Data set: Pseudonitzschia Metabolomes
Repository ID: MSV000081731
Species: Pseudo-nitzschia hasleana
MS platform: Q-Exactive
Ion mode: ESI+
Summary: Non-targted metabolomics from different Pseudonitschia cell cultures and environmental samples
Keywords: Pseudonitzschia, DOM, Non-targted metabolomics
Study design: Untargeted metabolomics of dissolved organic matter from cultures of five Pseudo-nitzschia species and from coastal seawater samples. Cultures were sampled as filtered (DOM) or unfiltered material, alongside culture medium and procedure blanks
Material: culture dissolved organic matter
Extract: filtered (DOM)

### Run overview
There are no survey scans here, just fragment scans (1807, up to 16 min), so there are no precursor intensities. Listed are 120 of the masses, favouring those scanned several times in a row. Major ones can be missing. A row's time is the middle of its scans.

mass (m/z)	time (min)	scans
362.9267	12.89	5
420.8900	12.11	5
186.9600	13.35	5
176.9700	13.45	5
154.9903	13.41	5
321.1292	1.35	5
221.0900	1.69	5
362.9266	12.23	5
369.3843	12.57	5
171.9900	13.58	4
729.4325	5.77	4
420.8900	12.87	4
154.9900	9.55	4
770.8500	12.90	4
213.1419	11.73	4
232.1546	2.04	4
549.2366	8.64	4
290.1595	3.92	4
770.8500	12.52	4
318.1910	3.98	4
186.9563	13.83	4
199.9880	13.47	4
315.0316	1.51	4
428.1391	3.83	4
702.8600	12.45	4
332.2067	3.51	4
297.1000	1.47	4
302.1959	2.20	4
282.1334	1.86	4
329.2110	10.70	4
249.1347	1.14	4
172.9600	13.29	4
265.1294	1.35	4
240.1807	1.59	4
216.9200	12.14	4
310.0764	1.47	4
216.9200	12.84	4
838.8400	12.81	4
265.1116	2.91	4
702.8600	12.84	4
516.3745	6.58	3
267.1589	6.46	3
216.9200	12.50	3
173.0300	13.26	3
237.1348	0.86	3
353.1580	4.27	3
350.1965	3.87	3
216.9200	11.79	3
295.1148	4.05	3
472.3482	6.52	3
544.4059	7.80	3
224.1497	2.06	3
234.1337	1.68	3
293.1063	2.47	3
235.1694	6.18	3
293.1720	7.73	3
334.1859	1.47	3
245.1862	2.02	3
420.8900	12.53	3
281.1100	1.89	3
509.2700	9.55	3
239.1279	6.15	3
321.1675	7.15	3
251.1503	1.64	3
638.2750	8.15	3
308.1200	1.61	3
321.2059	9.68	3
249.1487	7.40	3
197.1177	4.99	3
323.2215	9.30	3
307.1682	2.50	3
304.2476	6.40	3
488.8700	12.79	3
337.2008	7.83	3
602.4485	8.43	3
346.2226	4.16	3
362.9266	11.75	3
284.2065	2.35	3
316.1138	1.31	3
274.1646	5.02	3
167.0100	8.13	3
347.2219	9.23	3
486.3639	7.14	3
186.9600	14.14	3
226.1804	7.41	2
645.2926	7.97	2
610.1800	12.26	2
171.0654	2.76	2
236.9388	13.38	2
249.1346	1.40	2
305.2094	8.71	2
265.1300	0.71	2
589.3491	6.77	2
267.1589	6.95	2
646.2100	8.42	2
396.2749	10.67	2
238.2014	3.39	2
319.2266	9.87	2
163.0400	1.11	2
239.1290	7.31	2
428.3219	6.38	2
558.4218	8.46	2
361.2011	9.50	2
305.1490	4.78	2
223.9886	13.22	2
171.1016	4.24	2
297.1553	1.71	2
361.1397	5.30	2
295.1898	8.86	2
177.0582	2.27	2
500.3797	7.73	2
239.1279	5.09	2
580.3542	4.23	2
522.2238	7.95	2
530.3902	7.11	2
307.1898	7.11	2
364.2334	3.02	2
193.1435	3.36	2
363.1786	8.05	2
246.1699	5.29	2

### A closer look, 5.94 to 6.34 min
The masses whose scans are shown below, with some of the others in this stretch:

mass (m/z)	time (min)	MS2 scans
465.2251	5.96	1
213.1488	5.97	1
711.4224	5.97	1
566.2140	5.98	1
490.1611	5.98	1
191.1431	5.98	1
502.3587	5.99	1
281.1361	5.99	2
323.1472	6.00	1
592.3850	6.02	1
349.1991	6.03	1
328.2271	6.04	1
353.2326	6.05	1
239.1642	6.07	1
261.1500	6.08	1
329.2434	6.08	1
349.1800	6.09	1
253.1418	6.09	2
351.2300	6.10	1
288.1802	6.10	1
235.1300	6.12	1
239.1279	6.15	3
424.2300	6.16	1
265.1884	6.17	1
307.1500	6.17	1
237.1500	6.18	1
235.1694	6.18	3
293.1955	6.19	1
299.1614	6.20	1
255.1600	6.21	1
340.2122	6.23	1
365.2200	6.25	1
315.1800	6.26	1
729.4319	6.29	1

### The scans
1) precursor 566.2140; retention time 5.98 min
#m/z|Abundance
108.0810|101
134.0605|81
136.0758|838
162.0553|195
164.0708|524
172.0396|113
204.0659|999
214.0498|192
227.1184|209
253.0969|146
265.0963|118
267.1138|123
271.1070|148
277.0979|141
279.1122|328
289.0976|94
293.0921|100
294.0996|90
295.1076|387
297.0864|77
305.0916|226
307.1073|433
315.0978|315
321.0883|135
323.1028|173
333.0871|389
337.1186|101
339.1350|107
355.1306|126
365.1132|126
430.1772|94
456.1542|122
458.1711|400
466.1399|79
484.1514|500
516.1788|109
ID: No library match. Formula candidates: C29H32N3O9+, score 0.26. By mass alone: 136.0758 C8H10NO+, 108.0810 C7H10N+. Possible markers: 136.0758 (tyrosine immonium).

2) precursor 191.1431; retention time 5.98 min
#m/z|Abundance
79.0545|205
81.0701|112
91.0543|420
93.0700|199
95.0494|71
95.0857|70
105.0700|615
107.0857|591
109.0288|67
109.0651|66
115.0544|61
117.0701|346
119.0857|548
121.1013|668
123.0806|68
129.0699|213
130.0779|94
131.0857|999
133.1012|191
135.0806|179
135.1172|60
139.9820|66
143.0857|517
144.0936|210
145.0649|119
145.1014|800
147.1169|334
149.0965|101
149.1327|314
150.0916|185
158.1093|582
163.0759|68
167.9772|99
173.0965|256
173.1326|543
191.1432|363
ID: The ion is C13H19O+.
Peak assignments:
  191.1432 C13H19O+ precursor
  173.1326 C13H17+ loss of H2O
  158.1093 C12H14+•
  149.1327 C11H17+ loss of C2H2O
  149.0965 C10H13O+ loss of C3H6
  147.1169 C11H15+ loss of C2H4O
  145.1014 C11H13+ loss of C2H6O
  144.0936 C11H12+•
  143.0857 C11H11+
  135.1172 C10H15+ loss of C3H4O
  135.0806 C9H11O+ loss of C4H8
  133.1012 C10H13+ loss of C3H6O
  131.0857 C10H11+ loss of C3H8O
  129.0699 C10H9+
  123.0806 C8H11O+ loss of C5H8
  121.1013 C9H13+ loss of C4H6O
  119.0857 C9H11+ loss of C4H8O
  117.0701 C9H9+ loss of C4H10O
  109.0651 C7H9O+ loss of C6H10
  107.0857 C8H11+ loss of C5H8O
  105.0700 C8H9+ loss of C5H10O
  95.0857 C7H11+ loss of C6H8O
  95.0494 C6H7O+ loss of C7H12
  93.0700 C7H9+ loss of C6H10O
  91.0543 C7H7+
  81.0701 C6H9+
  79.0545 C6H7+

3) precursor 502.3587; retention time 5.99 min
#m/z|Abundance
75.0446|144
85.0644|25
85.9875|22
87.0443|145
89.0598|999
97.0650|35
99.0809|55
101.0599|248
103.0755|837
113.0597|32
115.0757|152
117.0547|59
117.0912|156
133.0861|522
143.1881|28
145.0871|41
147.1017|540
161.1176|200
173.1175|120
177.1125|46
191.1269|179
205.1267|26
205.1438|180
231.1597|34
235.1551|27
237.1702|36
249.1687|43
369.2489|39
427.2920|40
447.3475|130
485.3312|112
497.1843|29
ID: Ion C23H52NO10+, likely [M+NH4]+ of C23H48O10; structure open. Class: Organooxygen compounds.
Peak assignments:
  485.3312 C23H49O10+ loss of NH3
  205.1438 C10H21O4+
  177.1125 C8H17O4+
  173.1175 C9H17O3+
  161.1176 C8H17O3+
  147.1017 C7H15O3+
  133.0861 C6H13O3+
  117.0912 C6H13O2+
  117.0547 C5H9O3+
  115.0757 C6H11O2+
  103.0755 C5H11O2+
  101.0599 C5H9O2+
  99.0809 C6H11O+
  89.0598 C4H9O2+
  87.0443 C4H7O2+
  75.0446 C3H7O2+

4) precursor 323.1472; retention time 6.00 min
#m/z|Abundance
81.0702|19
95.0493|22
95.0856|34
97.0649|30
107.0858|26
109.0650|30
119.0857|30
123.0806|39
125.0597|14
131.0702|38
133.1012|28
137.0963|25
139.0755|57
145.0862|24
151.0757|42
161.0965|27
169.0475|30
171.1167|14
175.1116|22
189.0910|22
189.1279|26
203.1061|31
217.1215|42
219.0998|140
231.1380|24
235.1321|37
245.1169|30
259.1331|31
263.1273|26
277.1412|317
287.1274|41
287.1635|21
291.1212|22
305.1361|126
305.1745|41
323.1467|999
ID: Ion formula probably C15H24NaO6+. This scan alone may not settle the call.
Peak assignments:
  323.1467 C15H24NaO6+ precursor
  305.1361 C15H22NaO5+ loss of H2O
  291.1212 C14H20NaO5+ loss of CH4O
  277.1412 C14H22NaO4+ loss of CH2O2
  263.1273 C15H19O4+
  245.1169 C15H17O3+
  231.1380 C15H19O2+
  219.0998 C11H16NaO3+
  217.1215 C14H17O2+
  203.1061 C13H15O2+
  189.1279 C13H17O+
  189.0910 C12H13O2+
  175.1116 C12H15O+
  171.1167 C13H15+
  169.0475 C6H10NaO4+
  161.0965 C11H13O+
  151.0757 C9H11O2+
  145.0862 C7H13O3+
  139.0755 C8H11O2+
  137.0963 C9H13O+
  133.1012 C10H13+
  131.0702 C6H11O3+
  125.0597 C7H9O2+
  123.0806 C8H11O+
  119.0857 C9H11+
  109.0650 C7H9O+
  107.0858 C8H11+
  97.0649 C6H9O+
  95.0856 C7H11+
  95.0493 C6H7O+
  81.0702 C6H9+

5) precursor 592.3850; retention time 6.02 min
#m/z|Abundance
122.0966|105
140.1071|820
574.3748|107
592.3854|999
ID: The ion is C33H54NO8+.
Peak assignments:
  592.3854 C33H54NO8+ precursor
  574.3748 C33H52NO7+ loss of H2O
  140.1071 C8H14NO+
  122.0966 C8H12N+

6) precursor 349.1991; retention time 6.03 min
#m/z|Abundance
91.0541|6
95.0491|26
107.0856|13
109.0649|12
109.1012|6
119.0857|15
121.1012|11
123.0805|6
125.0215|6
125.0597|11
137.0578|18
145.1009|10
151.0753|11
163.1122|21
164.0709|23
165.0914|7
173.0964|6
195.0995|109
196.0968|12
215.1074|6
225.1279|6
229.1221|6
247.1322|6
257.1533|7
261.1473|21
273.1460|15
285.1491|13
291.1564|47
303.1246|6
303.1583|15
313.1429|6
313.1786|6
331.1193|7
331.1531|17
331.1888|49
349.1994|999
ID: Ion formula probably C18H30NaO5+. This scan alone may not settle the call.
Peak assignments:
  349.1994 C18H30NaO5+ precursor
  331.1888 C18H28NaO4+ loss of H2O
  291.1564 C15H24NaO4+ loss of C3H6O
  273.1460 C15H22NaO3+ loss of C3H8O2
  261.1473 C14H22NaO3+ loss of C4H8O2
  257.1533 C17H21O2+
  247.1322 C15H19O3+
  229.1221 C15H17O2+
  225.1279 C16H17O+
  195.0995 C9H16NaO3+
  173.0964 C12H13O+
  165.0914 C10H13O2+
  163.1122 C11H15O+
  151.0753 C9H11O2+
  145.1009 C11H13+
  137.0578 C6H10NaO2+
  125.0597 C7H9O2+
  125.0215 C4H6NaO3+
  123.0805 C8H11O+
  121.1012 C9H13+
  119.0857 C9H11+
  109.1012 C8H13+
  109.0649 C7H9O+
  107.0856 C8H11+
  95.0491 C6H7O+
  91.0541 C7H7+

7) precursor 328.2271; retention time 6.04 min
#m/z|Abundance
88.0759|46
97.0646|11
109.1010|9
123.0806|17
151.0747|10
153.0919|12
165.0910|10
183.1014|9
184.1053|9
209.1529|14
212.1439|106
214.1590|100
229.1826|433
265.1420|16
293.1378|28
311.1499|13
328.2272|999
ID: Ion formula probably C21H30NO2+.
Peak assignments:
  328.2272 C21H30NO2+ precursor
  229.1826 C16H23N+•
  214.1590 C15H20N+
  212.1439 C15H18N+
  88.0759 C4H10NO+

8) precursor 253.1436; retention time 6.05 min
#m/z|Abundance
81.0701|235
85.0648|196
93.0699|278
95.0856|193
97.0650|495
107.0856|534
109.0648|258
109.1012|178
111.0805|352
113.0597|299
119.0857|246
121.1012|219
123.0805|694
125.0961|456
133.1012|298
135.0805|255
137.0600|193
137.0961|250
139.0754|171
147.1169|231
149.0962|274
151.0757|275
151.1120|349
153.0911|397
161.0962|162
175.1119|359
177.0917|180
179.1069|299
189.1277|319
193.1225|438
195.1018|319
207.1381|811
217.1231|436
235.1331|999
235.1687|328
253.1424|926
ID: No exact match. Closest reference: artemisinin, CC1CCC2C(C)C(=O)OC3OC4(C)CCC1C32OO4 ([M+H-H2O]+ 265.1434), shifted by -12.0000 (-C). (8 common, 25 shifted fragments) Ion formula C14H21O4+. The scaffold is a hypothesis.
Peak assignments:
  253.1424 C14H21O4+ precursor
  235.1331 C14H19O3+ loss of H2O
  217.1231 C14H17O2+ loss of 2 H2O
  207.1381 C13H19O2+ loss of CH2O2
  195.1018 C11H15O3+ loss of C3H6O
  193.1225 C12H17O2+ loss of C2H4O2
  189.1277 C13H17O+ loss of CH2O2 + H2O
  179.1069 C11H15O2+ loss of C3H6O2
  177.0917 C11H13O2+ loss of C3H8O2
  175.1119 C12H15O+ loss of C2H6O3
  161.0962 C11H13O+ loss of C3H8O3
  153.0911 C9H13O2+
  151.1120 C10H15O+
  151.0757 C9H11O2+
  149.0962 C10H13O+
  147.1169 C11H15+
  139.0754 C8H11O2+
  137.0961 C9H13O+
  135.0805 C9H11O+
  133.1012 C10H13+
  123.0805 C8H11O+
  121.1012 C9H13+
  119.0857 C9H11+
  113.0597 C6H9O2+
  111.0805 C7H11O+
  109.1012 C8H13+
  109.0648 C7H9O+
  107.0856 C8H11+
  97.0650 C6H9O+
  95.0856 C7H11+
  93.0699 C7H9+
  85.0648 C5H9O+
  81.0701 C6H9+

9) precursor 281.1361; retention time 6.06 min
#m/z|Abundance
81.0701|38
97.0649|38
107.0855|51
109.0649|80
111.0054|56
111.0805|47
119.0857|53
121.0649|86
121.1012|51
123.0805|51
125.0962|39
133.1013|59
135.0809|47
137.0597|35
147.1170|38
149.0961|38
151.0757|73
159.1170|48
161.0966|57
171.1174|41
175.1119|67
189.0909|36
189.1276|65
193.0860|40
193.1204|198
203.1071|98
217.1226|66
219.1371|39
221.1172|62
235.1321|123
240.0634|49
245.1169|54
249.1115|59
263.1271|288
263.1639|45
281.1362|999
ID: Ion C13H22NaO5+, likely [M+Na]+ of C13H22O5; structure open.
Peak assignments:
  281.1362 C13H22NaO5+ precursor
  221.1172 C13H17O3+
  203.1071 C13H15O2+
  193.1204 C10H18NaO2+ loss of C3H4O3
  193.0860 C11H13O3+
  189.1276 C13H17O+
  189.0909 C12H13O2+
  175.1119 C12H15O+
  161.0966 C11H13O+
  159.1170 C12H15+
  151.0757 C9H11O2+
  149.0961 C10H13O+
  147.1170 C11H15+
  137.0597 C8H9O2+
  135.0809 C9H11O+
  133.1013 C10H13+
  125.0962 C8H13O+
  123.0805 C8H11O+
  121.1012 C9H13+
  121.0649 C8H9O+
  119.0857 C9H11+
  111.0805 C7H11O+
  111.0054 C3H4NaO3+
  109.0649 C7H9O+
  107.0855 C8H11+
  97.0649 C6H9O+
  81.0701 C6H9+

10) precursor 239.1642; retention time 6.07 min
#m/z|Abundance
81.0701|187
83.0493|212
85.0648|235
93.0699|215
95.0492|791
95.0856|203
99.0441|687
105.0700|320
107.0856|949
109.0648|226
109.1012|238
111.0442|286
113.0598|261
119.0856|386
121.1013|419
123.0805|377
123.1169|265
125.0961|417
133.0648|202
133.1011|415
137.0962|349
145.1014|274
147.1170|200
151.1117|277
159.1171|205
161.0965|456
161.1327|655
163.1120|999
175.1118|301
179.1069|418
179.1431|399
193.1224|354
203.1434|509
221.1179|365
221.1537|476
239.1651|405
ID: Ion C14H23O3+, likely [M+H]+ of C14H22O3; structure open.
Peak assignments:
  239.1651 C14H23O3+ precursor
  221.1537 C14H21O2+ loss of H2O
  203.1434 C14H19O+ loss of 2 H2O
  193.1224 C12H17O2+ loss of C2H6O
  179.1431 C12H19O+ loss of C2H4O2
  179.1069 C11H15O2+ loss of C3H8O
  175.1118 C12H15O+
  163.1120 C11H15O+ loss of C3H8O2
  161.1327 C12H17+ loss of C2H6O3
  161.0965 C11H13O+
  159.1171 C12H15+
  151.1117 C10H15O+ loss of C4H8O2
  147.1170 C11H15+ loss of C3H8O3
  145.1014 C11H13+
  137.0962 C9H13O+
  133.1011 C10H13+
  125.0961 C8H13O+
  123.1169 C9H15+
  123.0805 C8H11O+
  121.1013 C9H13+
  119.0856 C9H11+
  113.0598 C6H9O2+
  111.0442 C6H7O2+
  109.1012 C8H13+
  109.0648 C7H9O+
  107.0856 C8H11+
  105.0700 C8H9+
  99.0441 C5H7O2+
  95.0856 C7H11+
  95.0492 C6H7O+
  93.0699 C7H9+
  85.0648 C5H9O+
  83.0493 C5H7O+
  81.0701 C6H9+

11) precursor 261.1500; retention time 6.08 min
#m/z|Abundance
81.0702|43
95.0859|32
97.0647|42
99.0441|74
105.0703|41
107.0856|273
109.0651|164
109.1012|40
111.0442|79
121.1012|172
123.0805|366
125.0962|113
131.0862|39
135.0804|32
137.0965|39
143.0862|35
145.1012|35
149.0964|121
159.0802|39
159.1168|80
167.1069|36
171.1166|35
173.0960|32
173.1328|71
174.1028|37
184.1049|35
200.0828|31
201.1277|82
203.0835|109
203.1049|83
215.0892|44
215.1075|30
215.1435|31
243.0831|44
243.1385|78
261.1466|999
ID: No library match. No confident formula. Mass differences fit H2O to 243.1385. By mass alone: 173.1328 C13H17+, 171.1166 C13H15+, 167.1069 C10H15O2+, 159.1168 C12H15+, 149.0964 C10H13O+, 145.1012 C11H13+, 143.0862 C11H11+, 137.0965 C9H13O+, 135.0804 C9H11O+, 131.0862 C10H11+, 125.0962 C8H13O+, 123.0805 C8H11O+, 121.1012 C9H13+, 111.0442 C6H7O2+, 109.1012 C8H13+, 109.0651 C7H9O+, 107.0856 C8H11+, 105.0703 C8H9+, 99.0441 C5H7O2+, 97.0647 C6H9O+, 95.0859 C7H11+, 81.0702 C6H9+.

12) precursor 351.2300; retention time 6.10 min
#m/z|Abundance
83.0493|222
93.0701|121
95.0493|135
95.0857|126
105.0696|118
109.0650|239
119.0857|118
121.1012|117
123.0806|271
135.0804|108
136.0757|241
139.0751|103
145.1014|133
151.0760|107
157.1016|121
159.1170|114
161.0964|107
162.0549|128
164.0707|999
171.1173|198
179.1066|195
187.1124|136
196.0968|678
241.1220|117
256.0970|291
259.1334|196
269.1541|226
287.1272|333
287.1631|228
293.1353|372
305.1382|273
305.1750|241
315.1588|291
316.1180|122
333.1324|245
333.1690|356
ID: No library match. No confident formula. By mass alone: 171.1173 C13H15+, 159.1170 C12H15+, 157.1016 C12H13+, 151.0760 C9H11O2+, 145.1014 C11H13+, 136.0757 C8H10NO+, 135.0804 C9H11O+, 123.0806 C8H11O+, 121.1012 C9H13+, 119.0857 C9H11+, 109.0650 C7H9O+, 105.0696 C8H9+, 95.0857 C7H11+, 95.0493 C6H7O+, 93.0701 C7H9+, 83.0493 C5H7O+. Possible markers: 136.0757 (tyrosine immonium).

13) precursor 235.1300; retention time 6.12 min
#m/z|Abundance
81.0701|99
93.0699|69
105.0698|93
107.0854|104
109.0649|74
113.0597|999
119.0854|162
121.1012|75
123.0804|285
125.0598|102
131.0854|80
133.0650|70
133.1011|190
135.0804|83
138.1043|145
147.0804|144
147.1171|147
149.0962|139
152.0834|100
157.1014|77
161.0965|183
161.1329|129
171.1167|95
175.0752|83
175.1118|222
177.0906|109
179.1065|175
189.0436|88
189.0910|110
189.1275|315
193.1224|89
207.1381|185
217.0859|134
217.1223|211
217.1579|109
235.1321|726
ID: The ion is C14H19O3+.
Peak assignments:
  235.1321 C14H19O3+ precursor
  217.1223 C14H17O2+ loss of H2O
  207.1381 C13H19O2+ loss of CO
  193.1224 C12H17O2+ loss of C2H2O
  189.1275 C13H17O+ loss of CH2O2
  189.0910 C12H13O2+ loss of C2H6O
  179.1065 C11H15O2+ loss of C3H4O
  177.0906 C11H13O2+ loss of C3H6O
  175.1118 C12H15O+ loss of C2H4O2
  175.0752 C11H11O2+ loss of C3H8O
  171.1167 C13H15+ loss of CH2O2 + H2O
  161.1329 C12H17+ loss of C2H2O3
  161.0965 C11H13O+ loss of C3H6O2
  157.1014 C12H13+ loss of C2H6O3
  152.0834 C9H12O2+•
  149.0962 C10H13O+ loss of C4H6O2
  147.1171 C11H15+ loss of C3H4O3
  147.0804 C10H11O+ loss of C4H8O2
  135.0804 C9H11O+
  133.1011 C10H13+
  133.0650 C9H9O+
  131.0854 C10H11+
  125.0598 C7H9O2+
  123.0804 C8H11O+
  121.1012 C9H13+
  119.0854 C9H11+
  113.0597 C6H9O2+
  109.0649 C7H9O+
  107.0854 C8H11+
  105.0698 C8H9+
  93.0699 C7H9+
  81.0701 C6H9+

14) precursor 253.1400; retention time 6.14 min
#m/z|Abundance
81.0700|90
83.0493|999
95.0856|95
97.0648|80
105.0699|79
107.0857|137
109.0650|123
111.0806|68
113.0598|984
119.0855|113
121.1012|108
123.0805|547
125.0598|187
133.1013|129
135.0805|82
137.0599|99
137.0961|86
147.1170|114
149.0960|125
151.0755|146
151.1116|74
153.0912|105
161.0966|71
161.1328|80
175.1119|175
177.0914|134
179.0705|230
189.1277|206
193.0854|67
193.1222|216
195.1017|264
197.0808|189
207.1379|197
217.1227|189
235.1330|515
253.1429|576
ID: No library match. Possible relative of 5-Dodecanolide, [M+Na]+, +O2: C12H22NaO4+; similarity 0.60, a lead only. Formula candidates: C9H21N2O6+, score 0.21. By mass alone: 113.0598 C6H9O2+, 111.0806 C7H11O+, 97.0648 C6H9O+, 95.0856 C7H11+, 83.0493 C5H7O+, 81.0700 C6H9+.

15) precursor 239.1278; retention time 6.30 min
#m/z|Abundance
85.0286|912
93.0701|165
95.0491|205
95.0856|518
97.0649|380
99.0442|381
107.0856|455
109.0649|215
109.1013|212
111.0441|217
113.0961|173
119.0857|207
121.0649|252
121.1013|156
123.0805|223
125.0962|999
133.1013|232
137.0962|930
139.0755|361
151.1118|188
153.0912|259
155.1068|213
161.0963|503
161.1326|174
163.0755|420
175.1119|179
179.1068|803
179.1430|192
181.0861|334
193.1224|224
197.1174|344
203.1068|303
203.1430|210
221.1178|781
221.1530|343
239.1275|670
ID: Ion C13H19O4+, likely [M+H]+ of C13H18O4; structure open.
Peak assignments:
  239.1275 C13H19O4+ precursor
  221.1178 C13H17O3+ loss of H2O
  203.1068 C13H15O2+ loss of 2 H2O
  197.1174 C11H17O3+ loss of C2H2O
  193.1224 C12H17O2+ loss of CH2O2
  181.0861 C10H13O3+ loss of C3H6O
  179.1068 C11H15O2+ loss of C2H4O2
  175.1119 C12H15O+ loss of CH2O2 + H2O
  163.0755 C10H11O2+ loss of C3H8O2
  161.1326 C12H17+ loss of CH2O4
  161.0963 C11H13O+ loss of C2H6O3
  155.1068 C9H15O2+ loss of C4H4O2
  153.0912 C9H13O2+ loss of C4H6O2
  151.1118 C10H15O+ loss of C3H4O3
  139.0755 C8H11O2+
  137.0962 C9H13O+
  133.1013 C10H13+
  125.0962 C8H13O+
  123.0805 C8H11O+
  121.1013 C9H13+
  121.0649 C8H9O+
  119.0857 C9H11+
  113.0961 C7H13O+
  111.0441 C6H7O2+
  109.1013 C8H13+
  109.0649 C7H9O+
  107.0856 C8H11+
  99.0442 C5H7O2+
  97.0649 C6H9O+
  95.0856 C7H11+
  95.0491 C6H7O+
  93.0701 C7H9+
  85.0286 C4H5O2+

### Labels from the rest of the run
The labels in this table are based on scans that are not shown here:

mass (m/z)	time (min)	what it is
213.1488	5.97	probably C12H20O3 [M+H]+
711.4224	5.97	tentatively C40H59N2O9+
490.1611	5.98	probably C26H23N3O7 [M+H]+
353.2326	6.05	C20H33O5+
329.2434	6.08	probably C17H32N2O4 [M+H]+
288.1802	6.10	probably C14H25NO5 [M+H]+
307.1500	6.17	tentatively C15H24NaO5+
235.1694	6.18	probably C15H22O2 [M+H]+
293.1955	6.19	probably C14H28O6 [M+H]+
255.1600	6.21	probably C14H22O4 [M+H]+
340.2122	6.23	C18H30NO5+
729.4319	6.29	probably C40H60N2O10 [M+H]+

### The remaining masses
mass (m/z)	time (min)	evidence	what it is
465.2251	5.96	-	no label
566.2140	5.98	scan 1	no label
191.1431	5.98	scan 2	C13H19O+
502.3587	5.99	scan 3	probably C23H48O10 [M+NH4]+
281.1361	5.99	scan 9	probably C13H22O5 [M+Na]+
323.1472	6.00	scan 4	tentatively C15H24NaO6+
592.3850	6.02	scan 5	C33H54NO8+
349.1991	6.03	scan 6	tentatively C18H30NaO5+
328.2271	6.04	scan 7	tentatively C21H30NO2+
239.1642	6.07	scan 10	probably C14H22O3 [M+H]+
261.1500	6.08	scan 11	no label
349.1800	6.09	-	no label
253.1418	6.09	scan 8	C14H21O4+
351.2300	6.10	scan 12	no label
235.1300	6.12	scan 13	C14H19O3+
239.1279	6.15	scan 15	probably C13H18O4 [M+H]+
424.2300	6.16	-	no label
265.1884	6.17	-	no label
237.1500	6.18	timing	probably [M+H-H2O]+ of the molecule that gives 255.1600 (C14H22O4)
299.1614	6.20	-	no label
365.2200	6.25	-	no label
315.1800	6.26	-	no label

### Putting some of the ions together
- At 6.21 min, 2 masses probably come from one molecule, C14H22O4: 255.1600 [M+H]+ and 237.1500 [M+H-H2O]+.